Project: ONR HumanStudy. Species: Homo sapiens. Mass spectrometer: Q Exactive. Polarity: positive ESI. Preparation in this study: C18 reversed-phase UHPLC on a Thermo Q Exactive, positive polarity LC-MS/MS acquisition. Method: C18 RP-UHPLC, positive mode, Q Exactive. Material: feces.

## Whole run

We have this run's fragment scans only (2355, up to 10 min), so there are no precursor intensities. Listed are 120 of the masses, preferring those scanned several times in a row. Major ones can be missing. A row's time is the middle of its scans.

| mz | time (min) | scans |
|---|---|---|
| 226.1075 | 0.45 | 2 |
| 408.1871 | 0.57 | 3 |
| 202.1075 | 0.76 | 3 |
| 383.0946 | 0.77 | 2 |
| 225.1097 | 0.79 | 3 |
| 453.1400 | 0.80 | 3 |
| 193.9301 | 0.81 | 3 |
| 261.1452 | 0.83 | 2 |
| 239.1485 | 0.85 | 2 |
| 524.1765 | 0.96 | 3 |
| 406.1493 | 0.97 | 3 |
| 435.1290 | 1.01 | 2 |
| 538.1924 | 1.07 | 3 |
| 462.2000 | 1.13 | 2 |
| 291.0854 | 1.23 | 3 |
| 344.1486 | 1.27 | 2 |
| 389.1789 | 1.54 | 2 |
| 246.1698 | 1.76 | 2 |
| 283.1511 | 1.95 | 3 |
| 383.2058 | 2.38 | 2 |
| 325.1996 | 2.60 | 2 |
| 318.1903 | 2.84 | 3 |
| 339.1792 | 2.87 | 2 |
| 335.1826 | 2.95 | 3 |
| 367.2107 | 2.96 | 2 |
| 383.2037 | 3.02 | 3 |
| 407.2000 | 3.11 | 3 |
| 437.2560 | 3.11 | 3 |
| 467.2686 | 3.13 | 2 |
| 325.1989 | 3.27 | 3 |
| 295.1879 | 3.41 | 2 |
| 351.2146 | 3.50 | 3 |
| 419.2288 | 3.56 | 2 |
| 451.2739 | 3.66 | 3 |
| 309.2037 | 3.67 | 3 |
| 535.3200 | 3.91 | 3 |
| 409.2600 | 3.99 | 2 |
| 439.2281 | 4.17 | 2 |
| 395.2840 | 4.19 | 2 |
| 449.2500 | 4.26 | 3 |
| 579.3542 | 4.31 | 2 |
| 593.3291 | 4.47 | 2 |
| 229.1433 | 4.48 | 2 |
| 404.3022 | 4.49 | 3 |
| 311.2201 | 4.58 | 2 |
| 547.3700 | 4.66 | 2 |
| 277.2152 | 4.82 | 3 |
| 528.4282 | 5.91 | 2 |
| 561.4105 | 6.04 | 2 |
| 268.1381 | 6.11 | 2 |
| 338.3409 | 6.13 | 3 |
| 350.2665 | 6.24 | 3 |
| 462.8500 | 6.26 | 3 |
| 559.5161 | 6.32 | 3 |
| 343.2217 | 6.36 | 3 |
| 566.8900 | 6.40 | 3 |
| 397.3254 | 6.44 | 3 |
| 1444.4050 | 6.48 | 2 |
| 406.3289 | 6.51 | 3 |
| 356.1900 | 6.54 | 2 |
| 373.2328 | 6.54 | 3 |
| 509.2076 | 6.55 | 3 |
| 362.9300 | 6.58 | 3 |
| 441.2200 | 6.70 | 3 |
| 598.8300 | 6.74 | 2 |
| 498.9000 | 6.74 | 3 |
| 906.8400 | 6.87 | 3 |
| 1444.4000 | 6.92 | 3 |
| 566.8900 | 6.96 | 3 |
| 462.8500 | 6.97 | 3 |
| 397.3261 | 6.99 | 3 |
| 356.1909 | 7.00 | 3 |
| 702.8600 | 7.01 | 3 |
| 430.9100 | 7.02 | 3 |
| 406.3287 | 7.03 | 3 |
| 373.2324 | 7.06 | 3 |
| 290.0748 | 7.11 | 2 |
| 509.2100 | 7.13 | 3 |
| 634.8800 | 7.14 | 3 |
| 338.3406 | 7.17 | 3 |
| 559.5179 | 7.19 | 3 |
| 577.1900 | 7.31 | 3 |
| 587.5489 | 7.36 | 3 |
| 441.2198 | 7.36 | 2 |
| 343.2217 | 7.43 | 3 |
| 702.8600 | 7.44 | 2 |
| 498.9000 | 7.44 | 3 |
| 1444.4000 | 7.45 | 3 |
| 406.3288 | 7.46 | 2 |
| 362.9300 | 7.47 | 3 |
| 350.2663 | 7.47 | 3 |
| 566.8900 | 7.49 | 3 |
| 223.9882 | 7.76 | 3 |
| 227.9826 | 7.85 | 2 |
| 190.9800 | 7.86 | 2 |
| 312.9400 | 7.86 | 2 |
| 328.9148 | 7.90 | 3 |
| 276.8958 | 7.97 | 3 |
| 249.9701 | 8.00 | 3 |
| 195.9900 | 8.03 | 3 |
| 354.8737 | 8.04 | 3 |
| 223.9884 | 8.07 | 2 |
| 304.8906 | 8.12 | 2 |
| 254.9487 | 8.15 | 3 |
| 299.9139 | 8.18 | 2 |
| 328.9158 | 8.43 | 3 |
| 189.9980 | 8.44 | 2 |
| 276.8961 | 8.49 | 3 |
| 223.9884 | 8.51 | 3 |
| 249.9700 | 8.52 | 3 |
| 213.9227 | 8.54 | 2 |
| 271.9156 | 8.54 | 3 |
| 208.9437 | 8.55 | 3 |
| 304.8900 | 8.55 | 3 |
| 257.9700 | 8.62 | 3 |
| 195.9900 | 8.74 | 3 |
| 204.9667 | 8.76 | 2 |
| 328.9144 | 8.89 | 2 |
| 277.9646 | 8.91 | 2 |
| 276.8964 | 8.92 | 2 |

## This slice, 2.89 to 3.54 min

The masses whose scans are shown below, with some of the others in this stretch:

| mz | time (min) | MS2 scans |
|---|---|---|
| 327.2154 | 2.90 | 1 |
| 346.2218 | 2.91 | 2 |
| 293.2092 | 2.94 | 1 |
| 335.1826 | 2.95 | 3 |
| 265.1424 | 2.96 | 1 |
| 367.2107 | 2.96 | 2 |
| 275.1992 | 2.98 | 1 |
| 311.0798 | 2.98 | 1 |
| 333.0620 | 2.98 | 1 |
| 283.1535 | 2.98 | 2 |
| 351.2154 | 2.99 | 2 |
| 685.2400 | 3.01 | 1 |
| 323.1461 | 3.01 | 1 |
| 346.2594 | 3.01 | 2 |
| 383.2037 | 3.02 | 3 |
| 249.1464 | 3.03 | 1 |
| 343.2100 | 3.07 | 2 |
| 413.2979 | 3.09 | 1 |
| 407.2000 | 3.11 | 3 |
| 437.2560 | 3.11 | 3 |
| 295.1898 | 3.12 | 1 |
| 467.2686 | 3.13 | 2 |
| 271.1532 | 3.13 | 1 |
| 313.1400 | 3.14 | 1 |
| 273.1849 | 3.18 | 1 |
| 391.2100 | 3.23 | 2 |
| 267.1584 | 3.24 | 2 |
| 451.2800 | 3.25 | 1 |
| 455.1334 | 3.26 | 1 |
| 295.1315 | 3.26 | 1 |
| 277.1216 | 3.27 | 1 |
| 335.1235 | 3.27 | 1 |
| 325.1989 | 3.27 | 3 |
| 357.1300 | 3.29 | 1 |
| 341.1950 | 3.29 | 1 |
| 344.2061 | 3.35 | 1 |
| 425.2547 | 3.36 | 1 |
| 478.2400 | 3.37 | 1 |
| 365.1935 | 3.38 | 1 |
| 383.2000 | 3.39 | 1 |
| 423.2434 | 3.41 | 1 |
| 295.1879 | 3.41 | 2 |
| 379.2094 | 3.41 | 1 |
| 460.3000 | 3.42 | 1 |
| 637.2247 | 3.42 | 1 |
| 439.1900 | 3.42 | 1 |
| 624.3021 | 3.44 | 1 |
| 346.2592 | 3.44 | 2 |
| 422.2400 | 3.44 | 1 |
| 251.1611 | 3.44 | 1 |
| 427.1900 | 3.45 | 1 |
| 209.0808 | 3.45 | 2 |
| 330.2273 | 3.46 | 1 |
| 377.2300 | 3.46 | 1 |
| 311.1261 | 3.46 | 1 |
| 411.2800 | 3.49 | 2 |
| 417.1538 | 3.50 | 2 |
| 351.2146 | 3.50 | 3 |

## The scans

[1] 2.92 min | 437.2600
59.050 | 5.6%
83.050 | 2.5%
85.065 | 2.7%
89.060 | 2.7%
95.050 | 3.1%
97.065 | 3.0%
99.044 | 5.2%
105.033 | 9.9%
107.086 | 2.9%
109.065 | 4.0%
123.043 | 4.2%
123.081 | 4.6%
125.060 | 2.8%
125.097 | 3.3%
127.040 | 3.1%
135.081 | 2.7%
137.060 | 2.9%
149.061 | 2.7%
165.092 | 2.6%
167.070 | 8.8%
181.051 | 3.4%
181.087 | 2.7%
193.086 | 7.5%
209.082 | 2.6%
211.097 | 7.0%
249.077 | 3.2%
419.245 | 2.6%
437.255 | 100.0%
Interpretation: Tentative formulas, best first: C18H37N4O8+, score 0.34. By mass alone: 135.081 C9H11O+, 107.086 C8H11+, 89.060 C4H9O2+, 59.050 C3H7O+. Often a marker: 89.060 (polyethylene glycol unit); isomers are possible.

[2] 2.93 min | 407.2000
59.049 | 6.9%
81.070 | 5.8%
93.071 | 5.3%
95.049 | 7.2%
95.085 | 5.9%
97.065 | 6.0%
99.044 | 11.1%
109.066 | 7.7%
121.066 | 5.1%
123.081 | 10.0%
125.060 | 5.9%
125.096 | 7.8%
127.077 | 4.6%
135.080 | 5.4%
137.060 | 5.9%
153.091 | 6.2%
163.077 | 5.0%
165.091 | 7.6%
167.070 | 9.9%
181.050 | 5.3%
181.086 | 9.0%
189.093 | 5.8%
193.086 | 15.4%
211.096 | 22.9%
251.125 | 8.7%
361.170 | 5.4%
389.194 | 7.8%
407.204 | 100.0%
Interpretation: Best ion formula, uncertain: C20H32NaO7+. A better scan would help confirm this. Estimated probability 0.68.
Assigned peaks: m/z 407.204 precursor | m/z 389.194 C20H30NaO6+ (H2O lost) | m/z 251.125 C12H20NaO4+ | m/z 211.096 C11H15O4+ | m/z 193.086 C11H13O3+ | m/z 181.086 C10H13O3+ | m/z 181.050 C9H9O4+ | m/z 167.070 C9H11O3+ | m/z 165.091 C10H13O2+ | m/z 153.091 C9H13O2+ | m/z 137.060 C8H9O2+ | m/z 135.080 C9H11O+ | m/z 125.060 C7H9O2+ | m/z 109.066 C7H9O+ | m/z 99.044 C5H7O2+ | m/z 97.065 C6H9O+ | m/z 95.085 C7H11+ | m/z 95.049 C6H7O+ | m/z 93.071 C7H9+ | m/z 81.070 C6H9+ | m/z 59.049 C3H7O+

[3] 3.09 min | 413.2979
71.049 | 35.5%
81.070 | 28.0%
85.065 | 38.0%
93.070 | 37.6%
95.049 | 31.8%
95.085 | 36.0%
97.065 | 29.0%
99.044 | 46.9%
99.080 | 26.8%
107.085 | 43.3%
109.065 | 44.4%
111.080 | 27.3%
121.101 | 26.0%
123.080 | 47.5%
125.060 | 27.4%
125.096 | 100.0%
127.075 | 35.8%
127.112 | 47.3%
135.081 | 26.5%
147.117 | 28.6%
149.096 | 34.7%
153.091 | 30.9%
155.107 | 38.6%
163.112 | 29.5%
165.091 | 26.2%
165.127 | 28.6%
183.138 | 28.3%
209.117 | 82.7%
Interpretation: Tentative formulas, best first: C22H41N2O5+, score 0.08. By mass alone: 147.117 C11H15+, 121.101 C9H13+, 107.085 C8H11+, 95.085 C7H11+, 93.070 C7H9+, 81.070 C6H9+.

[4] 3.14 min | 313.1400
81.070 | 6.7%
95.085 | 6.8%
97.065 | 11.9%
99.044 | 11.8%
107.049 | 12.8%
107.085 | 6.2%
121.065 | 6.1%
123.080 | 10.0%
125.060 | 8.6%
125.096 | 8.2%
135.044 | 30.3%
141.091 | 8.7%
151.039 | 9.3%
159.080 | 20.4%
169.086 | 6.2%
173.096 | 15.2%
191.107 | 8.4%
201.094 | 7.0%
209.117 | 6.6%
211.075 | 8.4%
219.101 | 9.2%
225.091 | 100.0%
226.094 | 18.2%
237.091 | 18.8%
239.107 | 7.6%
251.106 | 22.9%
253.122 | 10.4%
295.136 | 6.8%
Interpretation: Best ion formula, uncertain: C17H22NaO4+. Estimated probability 0.57.
Assigned peaks: m/z 253.122 C17H17O2+ | m/z 239.107 C16H15O2+ | m/z 225.091 C15H13O2+ | m/z 219.101 C13H15O3+ (C4H7NaO lost) | m/z 211.075 C14H11O2+ | m/z 209.117 C12H17O3+ | m/z 191.107 C12H15O2+ | m/z 173.096 C12H13O+ | m/z 169.086 C9H13O3+ | m/z 159.080 C11H11O+ | m/z 151.039 C8H7O3+ | m/z 141.091 C8H13O2+ | m/z 135.044 C8H7O2+ | m/z 125.060 C7H9O2+ | m/z 121.065 C8H9O+ | m/z 107.085 C8H11+ | m/z 107.049 C7H7O+ | m/z 99.044 C5H7O2+ | m/z 97.065 C6H9O+ | m/z 95.085 C7H11+ | m/z 81.070 C6H9+

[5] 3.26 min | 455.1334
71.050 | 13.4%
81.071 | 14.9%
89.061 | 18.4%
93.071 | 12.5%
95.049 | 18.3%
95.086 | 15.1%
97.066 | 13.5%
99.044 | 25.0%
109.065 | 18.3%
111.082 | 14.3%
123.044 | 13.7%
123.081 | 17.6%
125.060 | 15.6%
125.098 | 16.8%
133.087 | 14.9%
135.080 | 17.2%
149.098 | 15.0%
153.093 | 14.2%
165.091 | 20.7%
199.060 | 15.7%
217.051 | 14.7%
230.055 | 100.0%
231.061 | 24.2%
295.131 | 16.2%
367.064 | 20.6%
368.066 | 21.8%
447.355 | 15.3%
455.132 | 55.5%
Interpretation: C22H24NaO9+; most likely C22H24O9 as [M+Na]+. No structure assigned. Estimated probability 0.74.
Assigned peaks: m/z 455.132 precursor | m/z 231.061 C11H12NaO4+ | m/z 217.051 C12H9O4+ | m/z 199.060 C9H11O5+ | m/z 165.091 C10H13O2+ | m/z 135.080 C9H11O+ | m/z 125.060 C7H9O2+ | m/z 123.044 C7H7O2+ | m/z 111.082 C7H11O+ | m/z 109.065 C7H9O+ | m/z 99.044 C5H7O2+ | m/z 97.066 C6H9O+ | m/z 95.086 C7H11+ | m/z 95.049 C6H7O+ | m/z 93.071 C7H9+ | m/z 89.061 C4H9O2+ | m/z 81.071 C6H9+ | m/z 71.050 C4H7O+

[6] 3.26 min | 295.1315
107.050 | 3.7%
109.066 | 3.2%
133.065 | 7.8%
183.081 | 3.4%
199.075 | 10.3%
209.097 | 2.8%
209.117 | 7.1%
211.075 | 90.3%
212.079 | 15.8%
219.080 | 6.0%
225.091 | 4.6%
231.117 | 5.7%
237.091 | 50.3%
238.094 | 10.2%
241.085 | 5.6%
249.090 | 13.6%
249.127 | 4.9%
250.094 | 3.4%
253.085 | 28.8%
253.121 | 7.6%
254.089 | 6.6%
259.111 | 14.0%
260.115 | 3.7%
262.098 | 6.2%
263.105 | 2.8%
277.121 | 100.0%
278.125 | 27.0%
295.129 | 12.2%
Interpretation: C19H19O3+; most likely C19H18O3 as [M+H]+. No structure assigned. Estimated probability 0.89.
Ranked candidates for C19H18O3 [M+H]+: O=C1C=CCCc2ccc(O)c(c2)-c2cc(ccc2O)CC1, p=0.07 | O=C1C=CCCCc2ccc(O)c(c2)-c2cc(ccc2O)C1, p=0.07 | O=C1C=CCc2ccc(O)c(c2)-c2cc(ccc2O)CCC1, p=0.04 | something else, p=0.82
Assigned peaks: m/z 277.121 C19H17O2+ (H2O lost) | m/z 259.111 C19H15O+ (2 H2O lost) | m/z 253.121 C17H17O2+ (C2H2O lost) | m/z 253.085 C16H13O3+ (C3H6 lost) | m/z 249.127 C18H17O+ (CH2O2 lost) | m/z 249.090 C17H13O2+ (C2H6O lost) | m/z 241.085 C15H13O3+ (C4H6 lost) | m/z 237.091 C16H13O2+ (C3H6O lost) | m/z 231.117 C18H15+ (CH2O2 + H2O lost) | m/z 225.091 C15H13O2+ (C4H6O lost) | m/z 219.080 C16H11O+ (C3H8O2 lost) | m/z 211.075 C14H11O2+ (C5H8O lost) | m/z 199.075 C13H11O2+ (C6H8O lost) | m/z 133.065 C9H9O+

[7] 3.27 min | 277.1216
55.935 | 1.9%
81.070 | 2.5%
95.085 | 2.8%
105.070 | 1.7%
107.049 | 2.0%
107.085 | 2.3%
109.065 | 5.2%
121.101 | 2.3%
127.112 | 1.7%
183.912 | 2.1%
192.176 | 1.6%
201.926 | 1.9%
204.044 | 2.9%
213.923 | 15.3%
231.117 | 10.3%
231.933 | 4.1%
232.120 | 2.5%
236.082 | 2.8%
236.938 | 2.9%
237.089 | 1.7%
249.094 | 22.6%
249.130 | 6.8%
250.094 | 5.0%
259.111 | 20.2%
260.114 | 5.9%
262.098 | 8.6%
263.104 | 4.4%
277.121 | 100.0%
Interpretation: Appears at about the same time as scan 6, and together they fit one molecule, C19H18O3, as [M+H]+ there and [M+H-H2O]+ here. The ion is then C19H17O2+.

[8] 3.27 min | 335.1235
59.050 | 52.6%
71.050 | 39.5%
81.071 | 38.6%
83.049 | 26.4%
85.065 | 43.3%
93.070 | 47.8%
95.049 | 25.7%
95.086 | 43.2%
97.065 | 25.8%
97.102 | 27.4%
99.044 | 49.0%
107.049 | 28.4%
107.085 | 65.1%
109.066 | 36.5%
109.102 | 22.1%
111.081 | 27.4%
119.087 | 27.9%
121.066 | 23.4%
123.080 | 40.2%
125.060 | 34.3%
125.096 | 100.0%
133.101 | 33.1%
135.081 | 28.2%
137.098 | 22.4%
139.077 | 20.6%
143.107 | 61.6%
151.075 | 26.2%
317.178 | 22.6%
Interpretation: Tentative formulas, best first: C16H19N2O6+, score 0.38; C14H24O7P+, score 0.09. By mass alone: 133.101 C10H13+, 111.081 C7H11O+, 109.102 C8H13+, 109.066 C7H9O+, 107.085 C8H11+, 97.102 C7H13+, 95.086 C7H11+, 93.070 C7H9+, 81.071 C6H9+, 59.050 C3H7O+.

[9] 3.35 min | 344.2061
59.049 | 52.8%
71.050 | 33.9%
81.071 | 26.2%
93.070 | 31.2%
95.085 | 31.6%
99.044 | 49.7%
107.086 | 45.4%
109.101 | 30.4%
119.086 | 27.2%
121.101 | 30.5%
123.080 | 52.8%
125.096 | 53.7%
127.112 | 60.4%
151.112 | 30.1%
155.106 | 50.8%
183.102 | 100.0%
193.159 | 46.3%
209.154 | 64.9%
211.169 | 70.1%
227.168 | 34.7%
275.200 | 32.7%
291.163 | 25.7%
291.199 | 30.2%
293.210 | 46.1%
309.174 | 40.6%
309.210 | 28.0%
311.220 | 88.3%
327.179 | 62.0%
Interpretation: Best ion formula, uncertain: C17H30NO6+. Estimated probability 0.76.
Assigned peaks: m/z 327.179 C17H27O6+ (NH3 lost) | m/z 211.169 C13H23O2+ | m/z 209.154 C13H21O2+ | m/z 193.159 C13H21O+ | m/z 183.102 C10H15O3+ | m/z 155.106 C9H15O2+ | m/z 151.112 C10H15O+ | m/z 127.112 C8H15O+ | m/z 121.101 C9H13+ | m/z 119.086 C9H11+ | m/z 109.101 C8H13+ | m/z 107.086 C8H11+ | m/z 99.044 C5H7O2+ | m/z 95.085 C7H11+ | m/z 93.070 C7H9+ | m/z 81.071 C6H9+ | m/z 71.050 C4H7O+ | m/z 59.049 C3H7O+

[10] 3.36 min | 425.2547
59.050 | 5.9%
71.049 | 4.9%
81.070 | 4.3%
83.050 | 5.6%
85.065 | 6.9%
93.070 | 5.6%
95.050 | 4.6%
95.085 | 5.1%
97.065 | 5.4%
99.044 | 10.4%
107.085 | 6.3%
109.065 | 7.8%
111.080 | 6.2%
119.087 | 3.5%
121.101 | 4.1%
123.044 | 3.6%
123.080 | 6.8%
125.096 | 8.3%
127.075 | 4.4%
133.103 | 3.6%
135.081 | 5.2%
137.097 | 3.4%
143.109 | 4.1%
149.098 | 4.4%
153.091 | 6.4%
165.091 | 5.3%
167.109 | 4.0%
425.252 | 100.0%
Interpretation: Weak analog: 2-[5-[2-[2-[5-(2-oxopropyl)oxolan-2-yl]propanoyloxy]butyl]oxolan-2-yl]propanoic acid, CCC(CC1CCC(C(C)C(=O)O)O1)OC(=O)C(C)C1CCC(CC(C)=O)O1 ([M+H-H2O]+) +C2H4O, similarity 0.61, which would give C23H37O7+. Tentative formulas, best first: C20H41O7S+, score 0.29; C23H37O7+, score 0.19. By mass alone: 121.101 C9H13+, 107.085 C8H11+, 95.085 C7H11+, 95.050 C6H7O+, 93.070 C7H9+, 83.050 C5H7O+, 81.070 C6H9+, 59.050 C3H7O+.

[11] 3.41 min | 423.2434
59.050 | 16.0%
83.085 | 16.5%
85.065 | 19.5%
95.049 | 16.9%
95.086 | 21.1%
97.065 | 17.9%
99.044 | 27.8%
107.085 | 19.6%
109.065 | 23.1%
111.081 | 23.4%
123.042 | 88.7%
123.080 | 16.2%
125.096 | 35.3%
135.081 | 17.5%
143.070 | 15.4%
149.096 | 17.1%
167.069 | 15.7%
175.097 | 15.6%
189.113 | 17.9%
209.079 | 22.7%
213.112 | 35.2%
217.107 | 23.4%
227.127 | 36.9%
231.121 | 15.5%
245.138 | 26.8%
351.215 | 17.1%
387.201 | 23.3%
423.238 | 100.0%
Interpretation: Best ion formula, uncertain: C19H36NO9+. The selected precursor is its M+1 isotope peak. Estimated probability 0.69.

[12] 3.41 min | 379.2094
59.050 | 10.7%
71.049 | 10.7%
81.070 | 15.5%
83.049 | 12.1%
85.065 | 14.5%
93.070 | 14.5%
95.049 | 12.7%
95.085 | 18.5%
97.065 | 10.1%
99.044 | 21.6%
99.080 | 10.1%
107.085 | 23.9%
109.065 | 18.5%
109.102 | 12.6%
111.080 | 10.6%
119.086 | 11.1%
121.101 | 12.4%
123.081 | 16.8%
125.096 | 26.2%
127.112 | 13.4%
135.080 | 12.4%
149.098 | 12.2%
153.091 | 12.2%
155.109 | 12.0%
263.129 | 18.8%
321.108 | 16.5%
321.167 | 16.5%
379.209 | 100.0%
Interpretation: C21H31O6+; most likely C21H30O6 as [M+H]+. No structure assigned. Estimated probability 0.74.
Assigned peaks: m/z 379.209 precursor | m/z 263.129 C15H19O4+ | m/z 153.091 C9H13O2+ | m/z 135.080 C9H11O+ | m/z 127.112 C8H15O+ | m/z 121.101 C9H13+ | m/z 119.086 C9H11+ | m/z 111.080 C7H11O+ | m/z 109.102 C8H13+ | m/z 109.065 C7H9O+ | m/z 107.085 C8H11+ | m/z 99.080 C6H11O+ | m/z 99.044 C5H7O2+ | m/z 97.065 C6H9O+ | m/z 95.085 C7H11+ | m/z 95.049 C6H7O+ | m/z 93.070 C7H9+ | m/z 85.065 C5H9O+ | m/z 83.049 C5H7O+ | m/z 81.070 C6H9+ | m/z 71.049 C4H7O+ | m/z 59.050 C3H7O+

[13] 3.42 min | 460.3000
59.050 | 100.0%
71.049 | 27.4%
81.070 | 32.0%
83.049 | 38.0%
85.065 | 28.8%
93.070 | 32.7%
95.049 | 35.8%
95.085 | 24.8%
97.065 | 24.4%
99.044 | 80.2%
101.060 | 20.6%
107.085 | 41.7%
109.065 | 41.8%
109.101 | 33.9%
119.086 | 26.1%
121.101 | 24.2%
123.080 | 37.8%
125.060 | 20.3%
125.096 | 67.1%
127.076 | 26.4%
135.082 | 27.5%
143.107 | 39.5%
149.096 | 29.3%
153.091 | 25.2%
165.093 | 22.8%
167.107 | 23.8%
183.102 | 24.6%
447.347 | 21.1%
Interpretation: By mass alone: 121.101 C9H13+, 119.086 C9H11+, 109.101 C8H13+, 107.085 C8H11+, 95.085 C7H11+, 93.070 C7H9+, 81.070 C6H9+, 59.050 C3H7O+.

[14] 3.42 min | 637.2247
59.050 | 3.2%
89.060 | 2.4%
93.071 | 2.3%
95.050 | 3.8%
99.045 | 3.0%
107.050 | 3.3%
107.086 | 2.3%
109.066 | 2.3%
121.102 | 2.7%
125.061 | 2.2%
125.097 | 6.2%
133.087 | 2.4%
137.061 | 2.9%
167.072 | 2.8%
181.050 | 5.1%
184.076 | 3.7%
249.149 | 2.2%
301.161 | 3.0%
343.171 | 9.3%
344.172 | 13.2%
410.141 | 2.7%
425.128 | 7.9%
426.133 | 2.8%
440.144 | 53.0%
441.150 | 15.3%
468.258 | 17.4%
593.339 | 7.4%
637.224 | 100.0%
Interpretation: Best ion formula, uncertain: C32H38NaO12+. Estimated probability 0.83. Class: Furanoid lignans.
Ranked candidates for C32H38O12 [M+Na]+: buddlenol C, COc1cc(C(O)C(CO)Oc2c(OC)cc(C3OCC4C(c5cc(OC)c(O)c(OC)c5)OCC34)cc2OC)ccc1O, p=0.19 | COc1ccc(C(O)C(CO)Oc2c(OC)cc(C3OCC4C(c5cc(OC)c(O)c(OC)c5)OCC34)cc2OC)cc1O, p=0.14 | COc1cc(C(O)C(CO)Oc2c(OC)cc(C3OC(c4cc(OC)c(O)c(OC)c4)C4COCC34)cc2OC)ccc1O, p=0.08 | COc1cc(C2OCC3C(c4cc(OC)c(OC(CO)C(O)c5cccc(O)c5OC)c(OC)c4)OCC23)cc(OC)c1O, p=0.07 | something else, p=0.52
Assigned peaks: m/z 637.224 precursor | m/z 249.149 C15H21O3+ | m/z 181.050 C9H9O4+ | m/z 137.061 C8H9O2+ | m/z 133.087 C6H13O3+ | m/z 125.061 C7H9O2+ | m/z 121.102 C9H13+ | m/z 109.066 C7H9O+ | m/z 107.086 C8H11+ | m/z 107.050 C7H7O+ | m/z 99.045 C5H7O2+ | m/z 95.050 C6H7O+ | m/z 93.071 C7H9+ | m/z 89.060 C4H9O2+ | m/z 59.050 C3H7O+

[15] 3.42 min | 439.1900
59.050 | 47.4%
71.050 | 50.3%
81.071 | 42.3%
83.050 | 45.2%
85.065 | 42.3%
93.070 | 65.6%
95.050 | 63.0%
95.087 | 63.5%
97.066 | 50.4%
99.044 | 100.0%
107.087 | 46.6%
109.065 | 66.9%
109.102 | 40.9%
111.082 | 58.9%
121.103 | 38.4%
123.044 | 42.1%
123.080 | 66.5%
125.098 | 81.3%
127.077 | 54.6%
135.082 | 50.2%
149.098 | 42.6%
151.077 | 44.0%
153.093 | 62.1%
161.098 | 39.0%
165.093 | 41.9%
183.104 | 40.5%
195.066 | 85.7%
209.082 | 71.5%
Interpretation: Best ion formula, uncertain: C20H32NaO9+. Another ion of the same compound would help confirm this. Estimated probability 0.51.
Assigned peaks: m/z 209.082 C11H13O4+ | m/z 195.066 C10H11O4+ | m/z 123.044 C7H7O2+ | m/z 109.102 C8H13+ | m/z 109.065 C7H9O+ | m/z 107.087 C8H11+ | m/z 99.044 C5H7O2+ | m/z 97.066 C6H9O+ | m/z 95.087 C7H11+ | m/z 95.050 C6H7O+ | m/z 93.070 C7H9+ | m/z 85.065 C5H9O+ | m/z 83.050 C5H7O+ | m/z 81.071 C6H9+ | m/z 71.050 C4H7O+ | m/z 59.050 C3H7O+

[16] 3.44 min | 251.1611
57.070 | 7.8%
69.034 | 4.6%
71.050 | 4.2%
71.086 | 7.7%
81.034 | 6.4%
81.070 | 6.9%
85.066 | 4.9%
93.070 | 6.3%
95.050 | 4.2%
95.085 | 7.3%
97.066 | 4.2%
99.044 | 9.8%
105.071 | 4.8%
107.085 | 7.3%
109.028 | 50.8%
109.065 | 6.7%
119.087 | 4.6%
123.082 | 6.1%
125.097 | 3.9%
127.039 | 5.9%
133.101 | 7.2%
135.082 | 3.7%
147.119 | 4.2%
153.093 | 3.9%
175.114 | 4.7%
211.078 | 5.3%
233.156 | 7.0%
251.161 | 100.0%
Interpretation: By mass alone: 97.066 C6H9O+, 95.085 C7H11+, 85.066 C5H9O+, 81.070 C6H9+, 71.086 C5H11+, 71.050 C4H7O+, 69.034 C4H5O+, 57.070 C4H9+.

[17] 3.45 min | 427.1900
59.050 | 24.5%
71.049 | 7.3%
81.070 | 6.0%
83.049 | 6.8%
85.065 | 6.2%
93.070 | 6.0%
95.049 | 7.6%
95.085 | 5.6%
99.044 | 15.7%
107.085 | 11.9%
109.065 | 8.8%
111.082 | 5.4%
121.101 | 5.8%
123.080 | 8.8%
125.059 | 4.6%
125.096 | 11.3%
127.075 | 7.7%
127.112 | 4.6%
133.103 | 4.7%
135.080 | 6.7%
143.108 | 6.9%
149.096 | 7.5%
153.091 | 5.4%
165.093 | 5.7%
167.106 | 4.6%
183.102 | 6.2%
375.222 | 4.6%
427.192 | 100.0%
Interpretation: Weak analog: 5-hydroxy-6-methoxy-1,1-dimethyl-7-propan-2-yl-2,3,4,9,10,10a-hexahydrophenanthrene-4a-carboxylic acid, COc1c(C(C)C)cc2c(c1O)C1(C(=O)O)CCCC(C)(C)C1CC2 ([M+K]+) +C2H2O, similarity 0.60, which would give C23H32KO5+. Tentative formulas, best first: C28H27O4+, score 0.26. By mass alone: 121.101 C9H13+, 111.082 C7H11O+, 107.085 C8H11+, 95.085 C7H11+, 93.070 C7H9+, 81.070 C6H9+, 59.050 C3H7O+.

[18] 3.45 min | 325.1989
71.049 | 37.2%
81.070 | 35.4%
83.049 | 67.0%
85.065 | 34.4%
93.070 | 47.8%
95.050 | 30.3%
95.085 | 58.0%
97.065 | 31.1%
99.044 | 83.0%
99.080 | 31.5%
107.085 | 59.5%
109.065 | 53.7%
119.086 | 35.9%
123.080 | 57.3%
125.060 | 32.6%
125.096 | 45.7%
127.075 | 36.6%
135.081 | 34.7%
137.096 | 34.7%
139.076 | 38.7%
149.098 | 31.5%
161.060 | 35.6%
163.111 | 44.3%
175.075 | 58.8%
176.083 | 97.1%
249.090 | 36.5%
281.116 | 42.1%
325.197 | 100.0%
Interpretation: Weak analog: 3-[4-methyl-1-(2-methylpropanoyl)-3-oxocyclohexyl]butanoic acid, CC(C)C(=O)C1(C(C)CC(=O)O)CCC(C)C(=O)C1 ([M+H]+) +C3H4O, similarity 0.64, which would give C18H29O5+. Tentative formulas, best first: C18H29O5+, score 0.17. By mass alone: 119.086 C9H11+, 107.085 C8H11+, 95.085 C7H11+, 95.050 C6H7O+, 93.070 C7H9+, 81.070 C6H9+.

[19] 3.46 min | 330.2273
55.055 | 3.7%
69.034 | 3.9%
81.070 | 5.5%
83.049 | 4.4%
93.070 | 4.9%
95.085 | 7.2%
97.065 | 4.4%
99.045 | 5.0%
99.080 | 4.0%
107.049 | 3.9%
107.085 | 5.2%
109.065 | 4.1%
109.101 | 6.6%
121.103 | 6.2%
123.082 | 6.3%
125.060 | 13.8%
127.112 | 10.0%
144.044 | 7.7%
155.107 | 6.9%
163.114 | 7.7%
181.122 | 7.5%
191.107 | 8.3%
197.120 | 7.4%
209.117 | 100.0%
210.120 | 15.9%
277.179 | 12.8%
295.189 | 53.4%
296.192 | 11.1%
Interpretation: C17H32NO5+; most likely C17H28O5 as [M+NH4]+. No structure assigned. Some main peaks are unassigned, so the spectrum may be mixed.

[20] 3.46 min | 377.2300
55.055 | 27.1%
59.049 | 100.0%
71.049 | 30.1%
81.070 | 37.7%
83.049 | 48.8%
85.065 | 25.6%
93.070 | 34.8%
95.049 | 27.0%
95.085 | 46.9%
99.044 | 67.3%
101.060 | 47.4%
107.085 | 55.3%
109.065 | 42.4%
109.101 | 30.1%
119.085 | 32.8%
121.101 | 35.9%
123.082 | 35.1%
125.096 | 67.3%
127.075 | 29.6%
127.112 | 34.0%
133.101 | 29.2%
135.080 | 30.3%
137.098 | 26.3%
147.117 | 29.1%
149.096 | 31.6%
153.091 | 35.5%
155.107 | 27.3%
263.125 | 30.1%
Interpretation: By mass alone: 147.117 C11H15+, 133.101 C10H13+, 121.101 C9H13+, 119.085 C9H11+, 109.101 C8H13+, 107.085 C8H11+, 95.085 C7H11+, 93.070 C7H9+, 81.070 C6H9+, 59.049 C3H7O+, 55.055 C4H7+.

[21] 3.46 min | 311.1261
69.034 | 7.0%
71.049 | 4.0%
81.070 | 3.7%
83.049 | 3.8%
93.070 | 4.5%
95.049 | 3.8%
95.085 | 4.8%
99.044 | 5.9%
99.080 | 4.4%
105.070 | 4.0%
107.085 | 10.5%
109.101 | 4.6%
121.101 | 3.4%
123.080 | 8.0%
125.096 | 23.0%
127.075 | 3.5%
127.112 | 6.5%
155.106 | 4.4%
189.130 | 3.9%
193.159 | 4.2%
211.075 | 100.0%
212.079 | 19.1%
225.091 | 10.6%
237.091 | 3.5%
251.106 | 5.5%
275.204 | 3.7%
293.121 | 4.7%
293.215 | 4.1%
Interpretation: Best ion formula, uncertain: C19H19O4+. Another ion of the same compound would help confirm this. Estimated probability 0.57.
Assigned peaks: m/z 251.106 C17H15O2+ (C2H4O2 lost) | m/z 225.091 C15H13O2+ (C4H6O2 lost) | m/z 211.075 C14H11O2+ | m/z 109.101 C8H13+ | m/z 107.085 C8H11+ | m/z 105.070 C8H9+ | m/z 99.080 C6H11O+ | m/z 99.044 C5H7O2+ | m/z 95.085 C7H11+ | m/z 93.070 C7H9+ | m/z 71.049 C4H7O+ | m/z 69.034 C4H5O+

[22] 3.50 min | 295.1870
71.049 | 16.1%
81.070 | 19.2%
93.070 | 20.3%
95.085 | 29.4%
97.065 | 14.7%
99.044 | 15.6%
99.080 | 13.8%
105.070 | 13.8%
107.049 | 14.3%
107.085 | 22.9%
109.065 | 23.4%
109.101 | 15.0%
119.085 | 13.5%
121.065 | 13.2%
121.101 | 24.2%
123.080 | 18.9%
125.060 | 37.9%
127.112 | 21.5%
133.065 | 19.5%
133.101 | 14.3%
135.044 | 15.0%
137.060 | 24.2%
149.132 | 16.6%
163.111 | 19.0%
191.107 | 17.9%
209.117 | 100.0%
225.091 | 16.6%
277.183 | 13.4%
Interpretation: Appears at about the same time as scan 19, and together they fit one molecule, C17H28O5, as [M+NH4]+ there and [M+H-H2O]+ here. That would make the ion C17H27O4+.
Assigned peaks: m/z 209.117 C12H17O3+ (C5H10O lost) | m/z 191.107 C12H15O2+ | m/z 163.111 C11H15O+ | m/z 149.132 C11H17+ | m/z 137.060 C8H9O2+ | m/z 135.044 C8H7O2+ | m/z 133.101 C10H13+ | m/z 133.065 C9H9O+ | m/z 127.112 C8H15O+ | m/z 125.060 C7H9O2+ | m/z 121.101 C9H13+ | m/z 121.065 C8H9O+ | m/z 119.085 C9H11+ | m/z 109.101 C8H13+ | m/z 109.065 C7H9O+ | m/z 107.085 C8H11+ | m/z 107.049 C7H7O+ | m/z 105.070 C8H9+ | m/z 99.080 C6H11O+ | m/z 99.044 C5H7O2+ | m/z 97.065 C6H9O+ | m/z 95.085 C7H11+ | m/z 93.070 C7H9+ | m/z 81.070 C6H9+ | m/z 71.049 C4H7O+

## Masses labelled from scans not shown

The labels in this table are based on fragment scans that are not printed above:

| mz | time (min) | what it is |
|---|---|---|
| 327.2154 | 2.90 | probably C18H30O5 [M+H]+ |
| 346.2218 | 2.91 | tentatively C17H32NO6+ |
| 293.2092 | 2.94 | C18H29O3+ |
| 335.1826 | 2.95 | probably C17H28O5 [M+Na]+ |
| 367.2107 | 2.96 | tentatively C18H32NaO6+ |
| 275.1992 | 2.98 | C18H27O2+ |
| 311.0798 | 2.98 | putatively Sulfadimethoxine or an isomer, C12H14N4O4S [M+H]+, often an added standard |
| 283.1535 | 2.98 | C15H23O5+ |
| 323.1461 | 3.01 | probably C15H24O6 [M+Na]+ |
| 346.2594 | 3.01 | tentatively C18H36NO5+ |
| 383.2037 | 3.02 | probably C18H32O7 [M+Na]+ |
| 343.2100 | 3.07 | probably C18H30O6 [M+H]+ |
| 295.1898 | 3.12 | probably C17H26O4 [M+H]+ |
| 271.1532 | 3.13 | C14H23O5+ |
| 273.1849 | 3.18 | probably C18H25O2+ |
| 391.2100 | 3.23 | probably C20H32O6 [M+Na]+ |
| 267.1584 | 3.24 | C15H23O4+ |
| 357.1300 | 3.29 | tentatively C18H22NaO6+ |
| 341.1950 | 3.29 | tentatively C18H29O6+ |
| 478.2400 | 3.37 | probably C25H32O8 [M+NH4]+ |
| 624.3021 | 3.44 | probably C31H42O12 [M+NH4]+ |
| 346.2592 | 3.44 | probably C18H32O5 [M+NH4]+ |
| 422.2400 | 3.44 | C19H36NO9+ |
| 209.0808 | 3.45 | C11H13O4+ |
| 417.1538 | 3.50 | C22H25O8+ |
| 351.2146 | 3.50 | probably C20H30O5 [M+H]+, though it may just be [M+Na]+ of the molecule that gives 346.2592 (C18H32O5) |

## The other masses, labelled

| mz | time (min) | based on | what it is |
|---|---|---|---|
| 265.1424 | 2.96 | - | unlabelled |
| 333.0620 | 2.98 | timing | probably [M+Na]+ of the molecule that gives 311.0798 (putatively Sulfadimethoxine or an isomer), often an added standard |
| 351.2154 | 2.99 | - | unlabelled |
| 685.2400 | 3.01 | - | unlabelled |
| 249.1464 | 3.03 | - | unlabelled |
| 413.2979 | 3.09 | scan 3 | unlabelled |
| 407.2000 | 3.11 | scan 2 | tentatively C20H32NaO7+ |
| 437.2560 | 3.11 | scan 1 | unlabelled |
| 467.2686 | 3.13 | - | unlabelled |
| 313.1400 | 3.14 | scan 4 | tentatively C17H22NaO4+ |
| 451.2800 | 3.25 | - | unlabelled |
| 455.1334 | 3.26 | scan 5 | probably C22H24O9 [M+Na]+ |
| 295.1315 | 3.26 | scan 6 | probably C19H18O3 [M+H]+ |
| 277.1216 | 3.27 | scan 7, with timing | probably [M+H-H2O]+ of the molecule that gives 295.1315 (C19H18O3) |
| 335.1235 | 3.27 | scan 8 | unlabelled |
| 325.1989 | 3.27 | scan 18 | unlabelled |
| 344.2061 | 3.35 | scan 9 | tentatively C17H30NO6+ |
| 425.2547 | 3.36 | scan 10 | unlabelled |
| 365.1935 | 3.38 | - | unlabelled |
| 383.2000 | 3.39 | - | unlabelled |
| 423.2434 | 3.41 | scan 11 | perhaps an isotope peak of C19H36NO9+ |
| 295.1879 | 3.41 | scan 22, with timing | probably [M+H-H2O]+ of the molecule that gives 330.2273 (C17H28O5) |
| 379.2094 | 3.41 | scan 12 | probably C21H30O6 [M+H]+ |
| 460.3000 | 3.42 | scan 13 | unlabelled |
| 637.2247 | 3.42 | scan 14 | tentatively C32H38NaO12+ |
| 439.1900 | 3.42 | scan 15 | tentatively C20H32NaO9+ |
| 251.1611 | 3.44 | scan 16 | unlabelled |
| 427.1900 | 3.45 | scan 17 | unlabelled |
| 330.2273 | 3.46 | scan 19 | probably C17H28O5 [M+NH4]+ (the spectrum may be mixed) |
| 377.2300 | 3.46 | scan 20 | unlabelled |
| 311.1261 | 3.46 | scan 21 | tentatively C19H19O4+ |
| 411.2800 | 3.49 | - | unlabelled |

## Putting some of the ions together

- At 2.98 min, 2 masses probably come from one molecule, putatively Sulfadimethoxine or an isomer (C12H14N4O4S), often an added standard: 311.0798 [M+H]+ and 333.0620 [M+Na]+.
- At 3.26 min, 2 masses probably come from one molecule, C19H18O3: 295.1315 [M+H]+ and 277.1216 [M+H-H2O]+.
- At 3.46 min, 2 masses probably come from one molecule, C17H28O5: 330.2273 [M+NH4]+ and 295.1879 [M+H-H2O]+.